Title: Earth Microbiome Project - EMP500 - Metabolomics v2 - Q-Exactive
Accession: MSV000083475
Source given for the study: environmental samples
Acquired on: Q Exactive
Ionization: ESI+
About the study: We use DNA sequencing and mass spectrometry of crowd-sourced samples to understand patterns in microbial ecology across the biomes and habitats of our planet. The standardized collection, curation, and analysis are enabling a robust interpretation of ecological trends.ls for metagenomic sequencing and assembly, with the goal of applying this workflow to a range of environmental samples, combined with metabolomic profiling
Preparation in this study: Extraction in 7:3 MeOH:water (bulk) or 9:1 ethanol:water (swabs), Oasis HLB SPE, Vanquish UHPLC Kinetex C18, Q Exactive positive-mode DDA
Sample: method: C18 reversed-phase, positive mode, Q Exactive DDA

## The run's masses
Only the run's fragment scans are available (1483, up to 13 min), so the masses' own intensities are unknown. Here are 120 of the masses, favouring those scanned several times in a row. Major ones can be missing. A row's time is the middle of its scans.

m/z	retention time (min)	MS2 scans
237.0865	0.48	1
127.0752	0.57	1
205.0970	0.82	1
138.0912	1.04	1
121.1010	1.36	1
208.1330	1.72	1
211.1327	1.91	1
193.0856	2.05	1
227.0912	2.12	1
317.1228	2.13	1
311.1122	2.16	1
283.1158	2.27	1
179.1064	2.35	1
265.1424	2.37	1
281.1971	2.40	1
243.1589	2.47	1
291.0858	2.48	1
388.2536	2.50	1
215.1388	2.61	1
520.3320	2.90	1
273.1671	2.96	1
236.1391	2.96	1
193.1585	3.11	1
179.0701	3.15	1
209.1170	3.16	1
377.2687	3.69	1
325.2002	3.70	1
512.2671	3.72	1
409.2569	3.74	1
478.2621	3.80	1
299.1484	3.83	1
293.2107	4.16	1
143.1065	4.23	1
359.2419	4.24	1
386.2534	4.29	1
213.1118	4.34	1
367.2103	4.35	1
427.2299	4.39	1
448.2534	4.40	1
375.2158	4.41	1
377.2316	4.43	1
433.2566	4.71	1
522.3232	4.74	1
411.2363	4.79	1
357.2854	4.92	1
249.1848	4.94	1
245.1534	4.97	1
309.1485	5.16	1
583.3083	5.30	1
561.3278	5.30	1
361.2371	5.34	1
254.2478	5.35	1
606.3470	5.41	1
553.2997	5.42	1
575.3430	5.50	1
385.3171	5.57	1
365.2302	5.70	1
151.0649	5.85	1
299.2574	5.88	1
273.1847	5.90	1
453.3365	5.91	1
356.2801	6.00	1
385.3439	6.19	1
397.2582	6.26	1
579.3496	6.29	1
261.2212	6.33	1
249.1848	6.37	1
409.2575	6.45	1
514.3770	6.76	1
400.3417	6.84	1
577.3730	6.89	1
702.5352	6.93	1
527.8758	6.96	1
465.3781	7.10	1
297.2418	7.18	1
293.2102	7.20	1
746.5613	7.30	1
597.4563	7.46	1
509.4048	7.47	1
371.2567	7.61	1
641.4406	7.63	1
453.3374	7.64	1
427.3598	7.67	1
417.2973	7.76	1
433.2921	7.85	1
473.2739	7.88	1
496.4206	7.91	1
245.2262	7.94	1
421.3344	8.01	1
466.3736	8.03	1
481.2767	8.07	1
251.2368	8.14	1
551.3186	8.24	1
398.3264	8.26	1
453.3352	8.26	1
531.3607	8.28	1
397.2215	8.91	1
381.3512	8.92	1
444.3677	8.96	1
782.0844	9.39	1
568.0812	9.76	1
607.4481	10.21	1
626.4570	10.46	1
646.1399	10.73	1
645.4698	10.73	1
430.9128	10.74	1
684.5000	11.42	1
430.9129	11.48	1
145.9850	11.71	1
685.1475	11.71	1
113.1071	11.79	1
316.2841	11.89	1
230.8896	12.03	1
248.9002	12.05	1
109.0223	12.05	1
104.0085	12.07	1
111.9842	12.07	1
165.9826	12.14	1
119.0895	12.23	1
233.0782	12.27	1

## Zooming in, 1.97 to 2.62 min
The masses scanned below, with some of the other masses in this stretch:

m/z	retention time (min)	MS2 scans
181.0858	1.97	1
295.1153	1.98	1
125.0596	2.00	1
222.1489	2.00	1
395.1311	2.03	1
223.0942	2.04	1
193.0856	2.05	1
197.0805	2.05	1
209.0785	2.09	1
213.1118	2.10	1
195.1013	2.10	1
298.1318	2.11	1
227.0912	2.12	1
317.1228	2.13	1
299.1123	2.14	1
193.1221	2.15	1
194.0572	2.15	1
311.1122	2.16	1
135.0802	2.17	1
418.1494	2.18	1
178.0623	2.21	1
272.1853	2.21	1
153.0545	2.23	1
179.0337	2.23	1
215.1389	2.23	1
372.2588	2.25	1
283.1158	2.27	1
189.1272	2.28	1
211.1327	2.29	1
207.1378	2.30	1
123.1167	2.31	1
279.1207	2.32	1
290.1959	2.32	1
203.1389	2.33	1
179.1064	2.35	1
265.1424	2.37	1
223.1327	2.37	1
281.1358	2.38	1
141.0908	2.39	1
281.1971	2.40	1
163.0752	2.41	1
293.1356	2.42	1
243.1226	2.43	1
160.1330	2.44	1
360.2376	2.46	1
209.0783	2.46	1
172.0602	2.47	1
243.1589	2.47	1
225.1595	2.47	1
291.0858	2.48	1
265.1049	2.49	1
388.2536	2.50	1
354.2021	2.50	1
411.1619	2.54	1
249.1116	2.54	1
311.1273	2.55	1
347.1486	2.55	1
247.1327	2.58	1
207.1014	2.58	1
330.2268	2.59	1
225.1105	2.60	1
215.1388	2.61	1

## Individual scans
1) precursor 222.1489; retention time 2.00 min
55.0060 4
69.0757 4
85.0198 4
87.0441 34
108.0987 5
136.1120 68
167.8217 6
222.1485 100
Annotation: The ion is C13H20NO2+.
Assigned peaks: 222.1485: precursor; 136.1120: C9H14N+; 87.0441: C4H7O2+

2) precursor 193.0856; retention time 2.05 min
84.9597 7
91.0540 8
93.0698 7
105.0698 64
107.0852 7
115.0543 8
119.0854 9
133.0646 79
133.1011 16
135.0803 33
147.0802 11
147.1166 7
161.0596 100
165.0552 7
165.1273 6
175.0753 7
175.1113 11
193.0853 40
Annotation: The ion is C11H13O3+.
Assigned peaks: 193.0853: precursor; 175.0753: C11H11O2+; 165.0552: C9H9O3+; 161.0596: C10H9O2+; 147.0802: C10H11O+; 135.0803: C9H11O+; 133.0646: C9H9O+; 119.0854: C9H11+; 115.0543: C9H7+; 107.0852: C8H11+; 105.0698: C8H9+; 93.0698: C7H9+; 91.0540: C7H7+

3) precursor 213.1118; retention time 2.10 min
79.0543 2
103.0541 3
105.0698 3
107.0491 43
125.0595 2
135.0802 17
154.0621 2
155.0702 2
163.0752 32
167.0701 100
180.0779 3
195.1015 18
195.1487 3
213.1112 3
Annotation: The ion is C11H17O4+. Likely class: Phenols.
Assigned peaks: 213.1112: precursor; 195.1015: C11H15O3+; 167.0701: C9H11O3+; 163.0752: C10H11O2+; 135.0802: C9H11O+; 107.0491: C7H7O+

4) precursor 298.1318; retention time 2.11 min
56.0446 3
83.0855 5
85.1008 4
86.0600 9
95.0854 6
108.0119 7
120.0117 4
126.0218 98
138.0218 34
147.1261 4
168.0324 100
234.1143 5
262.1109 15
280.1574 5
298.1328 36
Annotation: C11H24NO6S+; most likely C11H23NO6S as [M+H]+. No structure assigned.
Assigned peaks: 298.1328: precursor; 262.1109: C11H20NO4S+; 168.0324: C4H10NO4S+; 138.0218: C3H8NO3S+; 126.0218: C2H8NO3S+; 108.0119: C2H6NO2S+; 95.0854: C7H11+; 86.0600: C4H8NO+; 83.0855: C6H11+

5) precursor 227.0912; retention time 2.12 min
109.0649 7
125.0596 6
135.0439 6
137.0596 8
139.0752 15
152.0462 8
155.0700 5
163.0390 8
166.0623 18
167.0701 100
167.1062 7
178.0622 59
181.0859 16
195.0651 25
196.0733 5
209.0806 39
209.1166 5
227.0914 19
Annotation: C11H15O5+; most likely C11H14O5 as [M+H]+. No structure assigned.
Assigned peaks: 227.0914: precursor; 209.0806: C11H13O4+; 195.0651: C10H11O4+; 181.0859: C10H13O3+; 178.0622: C10H10O3+•; 167.0701: C9H11O3+; 166.0623: C9H10O3+•; 163.0390: C9H7O3+; 155.0700: C8H11O3+; 139.0752: C8H11O2+; 137.0596: C8H9O2+; 135.0439: C8H7O2+; 125.0596: C7H9O2+; 109.0649: C7H9O+

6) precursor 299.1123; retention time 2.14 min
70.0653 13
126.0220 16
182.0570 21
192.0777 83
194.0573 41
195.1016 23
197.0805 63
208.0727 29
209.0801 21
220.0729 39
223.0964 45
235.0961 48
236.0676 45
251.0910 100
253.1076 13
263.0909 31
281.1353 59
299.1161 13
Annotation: Formula only (level 4): C14H18O7, [M+H]+.
Assigned peaks: 263.0909: C14H15O5+; 253.1076: C13H17O5+; 251.0910: C13H15O5+; 236.0676: C12H12O5+•; 235.0961: C13H15O4+; 223.0964: C12H15O4+; 220.0729: C12H12O4+•; 209.0801: C11H13O4+; 208.0727: C11H12O4+•; 197.0805: C10H13O4+; 195.1016: C11H15O3+; 194.0573: C10H10O4+•; 192.0777: C11H12O3+•; 182.0570: C9H10O4+•

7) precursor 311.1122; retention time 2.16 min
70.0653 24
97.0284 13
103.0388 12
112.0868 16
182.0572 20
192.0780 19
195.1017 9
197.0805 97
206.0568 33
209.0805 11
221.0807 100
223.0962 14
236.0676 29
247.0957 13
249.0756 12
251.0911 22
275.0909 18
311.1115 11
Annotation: Neutral losses: 2 H2O to 275.0909, C2H4O2 to 251.0911, CH2O2 + H2O to 247.0957. By mass alone: 112.0868 C5H10N3+, 103.0388 C4H7O3+, 97.0284 C5H5O2+, 70.0653 C4H8N+. Commonly read as 70.0653 (proline immonium), though other structures fit.

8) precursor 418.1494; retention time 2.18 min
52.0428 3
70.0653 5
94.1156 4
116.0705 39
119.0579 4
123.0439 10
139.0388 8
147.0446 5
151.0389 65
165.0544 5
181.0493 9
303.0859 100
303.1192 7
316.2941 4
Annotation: The ion is C21H24NO8+. Likely class: Flavonoids.
Assigned peaks: 303.0859: C16H15O6+; 181.0493: C9H9O4+; 165.0544: C9H9O3+; 151.0389: C8H7O3+; 147.0446: C9H7O2+; 139.0388: C7H7O3+; 123.0439: C7H7O2+; 116.0705: C5H10NO2+; 70.0653: C4H8N+

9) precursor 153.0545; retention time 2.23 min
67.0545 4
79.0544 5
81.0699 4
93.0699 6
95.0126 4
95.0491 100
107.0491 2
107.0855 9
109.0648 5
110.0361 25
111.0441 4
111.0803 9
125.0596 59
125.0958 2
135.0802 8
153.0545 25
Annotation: The ion is C8H9O3+. Possibly formed in the source.
Assigned peaks: 153.0545: precursor; 125.0596: C7H9O2+; 111.0441: C6H7O2+; 110.0361: C6H6O2+•; 109.0648: C7H9O+; 95.0491: C6H7O+; 95.0126: C5H3O2+; 79.0544: C6H7+; 67.0545: C5H7+

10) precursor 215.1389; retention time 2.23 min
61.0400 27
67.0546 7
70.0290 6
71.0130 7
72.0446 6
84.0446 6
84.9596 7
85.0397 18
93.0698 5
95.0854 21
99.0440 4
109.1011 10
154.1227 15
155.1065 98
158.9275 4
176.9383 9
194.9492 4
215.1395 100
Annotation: [M+H]+ of C10H18N2O3; best candidate, uncertain: Dethiobiotin, CC1NC(=O)NC1CCCCCC(=O)O.
Ranked candidates for C10H18N2O3 [M+H]+: Dethiobiotin, CC1NC(=O)NC1CCCCCC(=O)O 0.58; other 0.42
Assigned peaks: 215.1395: precursor; 155.1065: C9H15O2+; 154.1227: C9H16NO+; 109.1011: C8H13+; 95.0854: C7H11+; 93.0698: C7H9+; 85.0397: C3H5N2O+; 84.0446: C4H6NO+; 72.0446: C3H6NO+; 71.0130: C3H3O2+; 70.0290: C3H4NO+; 67.0546: C5H7+

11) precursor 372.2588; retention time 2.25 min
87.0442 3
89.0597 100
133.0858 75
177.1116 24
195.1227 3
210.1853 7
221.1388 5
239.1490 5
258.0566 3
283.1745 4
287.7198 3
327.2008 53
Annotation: C16H38NO8+; most likely C16H34O8 as [M+NH4]+. No structure assigned.
Ranked candidates for C16H34O8 [M+NH4]+: CCOCCOCCOCCOCCOCCOCCOCCO 0.20; other 0.80
Assigned peaks: 327.2008: C14H31O8+; 239.1490: C10H23O6+; 210.1853: C13H24NO+; 177.1116: C8H17O4+; 133.0858: C6H13O3+; 89.0597: C4H9O2+

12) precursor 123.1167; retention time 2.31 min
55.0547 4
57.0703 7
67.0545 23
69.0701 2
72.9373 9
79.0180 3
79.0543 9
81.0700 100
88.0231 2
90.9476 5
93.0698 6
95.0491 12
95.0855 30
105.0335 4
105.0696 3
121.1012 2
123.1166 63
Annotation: The ion is C9H15+.
Assigned peaks: 123.1166: precursor; 95.0855: C7H11+; 93.0698: C7H9+; 81.0700: C6H9+; 79.0543: C6H7+; 67.0545: C5H7+; 57.0703: C4H9+; 55.0547: C4H7+

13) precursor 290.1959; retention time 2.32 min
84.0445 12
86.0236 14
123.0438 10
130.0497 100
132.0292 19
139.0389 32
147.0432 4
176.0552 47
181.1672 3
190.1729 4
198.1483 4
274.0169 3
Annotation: Tentative composition C14H28NO5+.
Assigned peaks: 176.0552: C6H10NO5+; 147.0432: C9H7O2+; 139.0389: C7H7O3+; 132.0292: C4H6NO4+; 130.0497: C5H8NO3+; 123.0438: C7H7O2+; 86.0236: C3H4NO2+; 84.0445: C4H6NO+

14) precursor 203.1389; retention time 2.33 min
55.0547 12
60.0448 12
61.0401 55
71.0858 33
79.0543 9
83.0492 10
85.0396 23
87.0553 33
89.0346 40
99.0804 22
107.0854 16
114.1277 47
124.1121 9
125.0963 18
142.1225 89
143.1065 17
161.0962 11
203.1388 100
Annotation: The ion is C9H19N2O3+.
Assigned peaks: 203.1388: precursor; 143.1065: C8H15O2+; 142.1225: C8H16NO+; 125.0963: C8H13O+; 124.1121: C8H14N+; 114.1277: C7H16N+; 107.0854: C8H11+; 99.0804: C6H11O+; 89.0346: C2H5N2O2+; 87.0553: C3H7N2O+; 85.0396: C3H5N2O+; 83.0492: C5H7O+; 79.0543: C6H7+; 71.0858: C5H11+; 60.0448: C2H6NO+; 55.0547: C4H7+

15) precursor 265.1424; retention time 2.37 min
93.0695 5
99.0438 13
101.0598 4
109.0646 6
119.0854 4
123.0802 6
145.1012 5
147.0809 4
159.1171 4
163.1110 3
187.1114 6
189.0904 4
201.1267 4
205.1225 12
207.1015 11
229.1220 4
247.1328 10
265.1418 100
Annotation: Level 4: C15H21O4+.
Assigned peaks: 265.1418: precursor; 247.1328: C15H19O3+; 229.1220: C15H17O2+; 207.1015: C12H15O3+; 205.1225: C13H17O2+; 201.1267: C14H17O+; 189.0904: C12H13O2+; 187.1114: C13H15O+; 163.1110: C11H15O+; 159.1171: C12H15+; 147.0809: C10H11O+; 145.1012: C11H13+; 123.0802: C8H11O+; 119.0854: C9H11+; 109.0646: C7H9O+; 101.0598: C5H9O2+; 99.0438: C5H7O2+; 93.0695: C7H9+

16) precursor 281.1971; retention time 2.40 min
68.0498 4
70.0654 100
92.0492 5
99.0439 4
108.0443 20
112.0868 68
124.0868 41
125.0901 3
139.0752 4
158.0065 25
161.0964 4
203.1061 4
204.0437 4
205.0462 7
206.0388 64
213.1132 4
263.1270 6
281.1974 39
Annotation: Tentative composition C14H25N4O2+. Another ion of the same compound would help confirm this.
Assigned peaks: 281.1974: precursor; 161.0964: C11H13O+; 124.0868: C6H10N3+; 112.0868: C5H10N3+; 108.0443: C6H6NO+; 92.0492: C6H6N+; 70.0654: C4H8N+; 68.0498: C4H6N+

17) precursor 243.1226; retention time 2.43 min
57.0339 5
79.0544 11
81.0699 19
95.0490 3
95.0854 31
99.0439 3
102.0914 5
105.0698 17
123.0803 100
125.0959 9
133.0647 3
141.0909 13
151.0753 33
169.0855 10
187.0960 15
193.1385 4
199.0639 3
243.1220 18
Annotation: The ion is C12H19O5+.
Assigned peaks: 243.1220: precursor; 187.0960: C9H15O4+; 169.0855: C9H13O3+; 151.0753: C9H11O2+; 141.0909: C8H13O2+; 125.0959: C8H13O+; 123.0803: C8H11O+; 105.0698: C8H9+; 95.0854: C7H11+; 81.0699: C6H9+; 79.0544: C6H7+; 57.0339: C3H5O+

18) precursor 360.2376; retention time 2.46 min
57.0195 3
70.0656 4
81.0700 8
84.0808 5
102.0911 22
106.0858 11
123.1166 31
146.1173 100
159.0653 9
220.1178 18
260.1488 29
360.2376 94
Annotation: Tentative composition C18H34NO6+.
Assigned peaks: 360.2376: precursor; 260.1488: C12H22NO5+; 220.1178: C9H18NO5+; 159.0653: C7H11O4+; 146.1173: C7H16NO2+; 123.1166: C9H15+; 106.0858: C4H12NO2+; 102.0911: C5H12NO+; 84.0808: C5H10N+; 81.0700: C6H9+; 70.0656: C4H8N+

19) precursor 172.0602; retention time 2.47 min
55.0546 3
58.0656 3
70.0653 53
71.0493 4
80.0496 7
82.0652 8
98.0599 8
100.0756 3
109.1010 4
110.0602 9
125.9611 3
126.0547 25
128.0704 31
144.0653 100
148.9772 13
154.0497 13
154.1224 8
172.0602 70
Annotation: The ion is C7H10NO4+.
Assigned peaks: 172.0602: precursor; 154.0497: C7H8NO3+; 144.0653: C6H10NO3+; 128.0704: C6H10NO2+; 126.0547: C6H8NO2+; 110.0602: C6H8NO+; 98.0599: C5H8NO+; 82.0652: C5H8N+; 80.0496: C5H6N+; 70.0653: C4H8N+

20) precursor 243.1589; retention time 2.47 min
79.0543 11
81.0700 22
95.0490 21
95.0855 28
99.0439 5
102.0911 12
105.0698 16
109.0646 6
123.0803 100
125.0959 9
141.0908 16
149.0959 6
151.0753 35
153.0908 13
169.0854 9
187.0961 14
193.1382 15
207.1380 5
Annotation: C13H23O4+; most likely C13H22O4 as [M+H]+. No structure assigned.
Assigned peaks: 207.1380: C13H19O2+; 187.0961: C9H15O4+; 169.0854: C9H13O3+; 153.0908: C9H13O2+; 149.0959: C10H13O+; 141.0908: C8H13O2+; 125.0959: C8H13O+; 123.0803: C8H11O+; 109.0646: C7H9O+; 105.0698: C8H9+; 99.0439: C5H7O2+; 95.0855: C7H11+; 95.0490: C6H7O+; 81.0700: C6H9+; 79.0543: C6H7+

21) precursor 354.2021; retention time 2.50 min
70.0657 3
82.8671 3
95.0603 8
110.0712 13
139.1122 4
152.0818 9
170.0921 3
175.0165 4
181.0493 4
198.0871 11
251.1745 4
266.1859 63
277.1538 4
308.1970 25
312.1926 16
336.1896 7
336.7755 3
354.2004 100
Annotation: C17H28N3O5+; most likely C17H27N3O5 as [M+H]+. No structure assigned. Likely class: Carboxylic acids and derivatives.
Assigned peaks: 354.2004: precursor; 308.1970: C16H26N3O3+; 277.1538: C15H21N2O3+; 266.1859: C14H24N3O2+; 251.1745: C14H23N2O2+; 198.0871: C8H12N3O3+; 181.0493: C9H9O4+; 170.0921: C7H12N3O2+; 152.0818: C7H10N3O+; 139.1122: C9H15O+; 110.0712: C5H8N3+; 95.0603: C5H7N2+; 70.0657: C4H8N+

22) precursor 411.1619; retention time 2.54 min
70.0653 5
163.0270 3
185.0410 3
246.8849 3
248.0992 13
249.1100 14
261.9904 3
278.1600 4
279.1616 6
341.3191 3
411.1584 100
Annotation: Neutral losses: C6H10O5 to 249.1100. By mass alone: 70.0653 C4H8N+. Commonly read as 70.0653 (proline immonium), though other structures fit.

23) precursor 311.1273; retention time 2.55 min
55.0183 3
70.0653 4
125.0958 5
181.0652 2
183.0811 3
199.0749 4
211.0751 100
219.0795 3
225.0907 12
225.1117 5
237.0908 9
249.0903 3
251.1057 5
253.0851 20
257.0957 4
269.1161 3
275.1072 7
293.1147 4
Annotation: The ion is C19H19O4+.
Assigned peaks: 275.1072: C19H15O2+; 253.0851: C16H13O3+; 251.1057: C17H15O2+; 237.0908: C16H13O2+; 225.0907: C15H13O2+; 211.0751: C14H11O2+; 125.0958: C8H13O+

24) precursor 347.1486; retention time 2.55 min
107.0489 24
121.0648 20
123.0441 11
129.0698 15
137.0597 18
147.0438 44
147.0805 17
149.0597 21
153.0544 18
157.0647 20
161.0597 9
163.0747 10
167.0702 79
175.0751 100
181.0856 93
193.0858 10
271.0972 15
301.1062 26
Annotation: The ion is C19H23O6+.
Assigned peaks: 301.1062: C17H17O5+; 271.0972: C16H15O4+; 193.0858: C11H13O3+; 181.0856: C10H13O3+; 175.0751: C11H11O2+; 167.0702: C9H11O3+; 163.0747: C10H11O2+; 161.0597: C10H9O2+; 157.0647: C11H9O+; 153.0544: C8H9O3+; 149.0597: C9H9O2+; 147.0805: C10H11O+; 147.0438: C9H7O2+; 137.0597: C8H9O2+; 129.0698: C10H9+; 123.0441: C7H7O2+; 121.0648: C8H9O+; 107.0489: C7H7O+

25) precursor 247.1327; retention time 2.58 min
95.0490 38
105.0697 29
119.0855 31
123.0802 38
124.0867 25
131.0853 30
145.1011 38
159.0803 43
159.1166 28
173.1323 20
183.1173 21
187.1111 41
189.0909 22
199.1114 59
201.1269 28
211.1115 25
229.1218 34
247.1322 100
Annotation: The ion is C15H19O3+.
Assigned peaks: 247.1322: precursor; 229.1218: C15H17O2+; 211.1115: C15H15O+; 201.1269: C14H17O+; 199.1114: C14H15O+; 189.0909: C12H13O2+; 187.1111: C13H15O+; 183.1173: C14H15+; 173.1323: C13H17+; 159.1166: C12H15+; 159.0803: C11H11O+; 145.1011: C11H13+; 131.0853: C10H11+; 123.0802: C8H11O+; 119.0855: C9H11+; 105.0697: C8H9+; 95.0490: C6H7O+

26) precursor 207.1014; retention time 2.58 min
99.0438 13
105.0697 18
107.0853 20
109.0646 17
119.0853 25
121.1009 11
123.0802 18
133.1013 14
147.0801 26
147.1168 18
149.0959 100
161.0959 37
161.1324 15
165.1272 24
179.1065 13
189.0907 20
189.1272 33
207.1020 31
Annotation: The ion is C12H15O3+. This scan alone may not settle the call.
Assigned peaks: 207.1020: precursor; 189.0907: C12H13O2+; 179.1065: C11H15O2+; 161.0959: C11H13O+; 149.0959: C10H13O+; 147.0801: C10H11O+; 133.1013: C10H13+; 123.0802: C8H11O+; 119.0853: C9H11+; 109.0646: C7H9O+; 107.0853: C8H11+; 105.0697: C8H9+; 99.0438: C5H7O2+

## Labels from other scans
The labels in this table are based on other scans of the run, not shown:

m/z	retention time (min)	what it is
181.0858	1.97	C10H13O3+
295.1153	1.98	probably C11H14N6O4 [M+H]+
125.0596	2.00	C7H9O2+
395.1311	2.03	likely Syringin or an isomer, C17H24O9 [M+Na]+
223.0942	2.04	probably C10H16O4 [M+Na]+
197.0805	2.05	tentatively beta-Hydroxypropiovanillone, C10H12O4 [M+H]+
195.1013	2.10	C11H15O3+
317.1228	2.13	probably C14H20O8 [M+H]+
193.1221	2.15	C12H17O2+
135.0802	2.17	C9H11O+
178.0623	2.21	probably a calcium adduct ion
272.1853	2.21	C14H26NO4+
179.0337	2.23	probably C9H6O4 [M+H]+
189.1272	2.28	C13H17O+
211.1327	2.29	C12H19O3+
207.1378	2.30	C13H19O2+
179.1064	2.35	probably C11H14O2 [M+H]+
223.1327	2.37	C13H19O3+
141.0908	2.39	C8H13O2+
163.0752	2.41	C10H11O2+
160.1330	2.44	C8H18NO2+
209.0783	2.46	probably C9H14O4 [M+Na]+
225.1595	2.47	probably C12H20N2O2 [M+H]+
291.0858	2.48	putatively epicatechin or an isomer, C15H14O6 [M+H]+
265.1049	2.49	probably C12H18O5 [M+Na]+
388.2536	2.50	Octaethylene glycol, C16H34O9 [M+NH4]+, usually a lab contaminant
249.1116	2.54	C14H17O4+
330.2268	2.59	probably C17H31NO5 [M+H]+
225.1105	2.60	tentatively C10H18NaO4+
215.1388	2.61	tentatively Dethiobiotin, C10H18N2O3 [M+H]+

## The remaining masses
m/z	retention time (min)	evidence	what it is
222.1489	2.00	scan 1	C13H20NO2+
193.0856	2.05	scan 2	C11H13O3+
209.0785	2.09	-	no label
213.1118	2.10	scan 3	C11H17O4+
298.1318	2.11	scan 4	probably C11H23NO6S [M+H]+
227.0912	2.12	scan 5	probably C11H14O5 [M+H]+
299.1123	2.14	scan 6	probably C14H18O7 [M+H]+
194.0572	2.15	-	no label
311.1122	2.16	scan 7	no label
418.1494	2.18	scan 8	C21H24NO8+
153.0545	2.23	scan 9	C8H9O3+
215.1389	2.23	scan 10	tentatively Dethiobiotin, C10H18N2O3 [M+H]+
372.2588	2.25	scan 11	probably C16H34O8 [M+NH4]+
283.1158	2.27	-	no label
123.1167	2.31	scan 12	C9H15+
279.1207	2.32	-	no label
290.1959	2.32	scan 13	tentatively C14H28NO5+
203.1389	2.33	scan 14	C9H19N2O3+
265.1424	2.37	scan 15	C15H21O4+
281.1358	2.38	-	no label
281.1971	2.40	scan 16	tentatively C14H25N4O2+
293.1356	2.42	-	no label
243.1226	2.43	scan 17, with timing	probably [M+H]+ of the molecule that gives 265.1049 (C12H18O5)
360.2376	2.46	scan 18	tentatively C18H34NO6+
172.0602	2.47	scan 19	C7H10NO4+
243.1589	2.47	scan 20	probably C13H22O4 [M+H]+
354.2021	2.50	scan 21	probably C17H27N3O5 [M+H]+
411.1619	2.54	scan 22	no label
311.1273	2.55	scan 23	C19H19O4+
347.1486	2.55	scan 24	C19H23O6+
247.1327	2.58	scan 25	C15H19O3+
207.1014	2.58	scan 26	probably C12H15O3+

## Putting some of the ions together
- At 2.49 min, 2 masses probably come from one molecule, C12H18O5: 265.1049 [M+Na]+ and 243.1226 [M+H]+.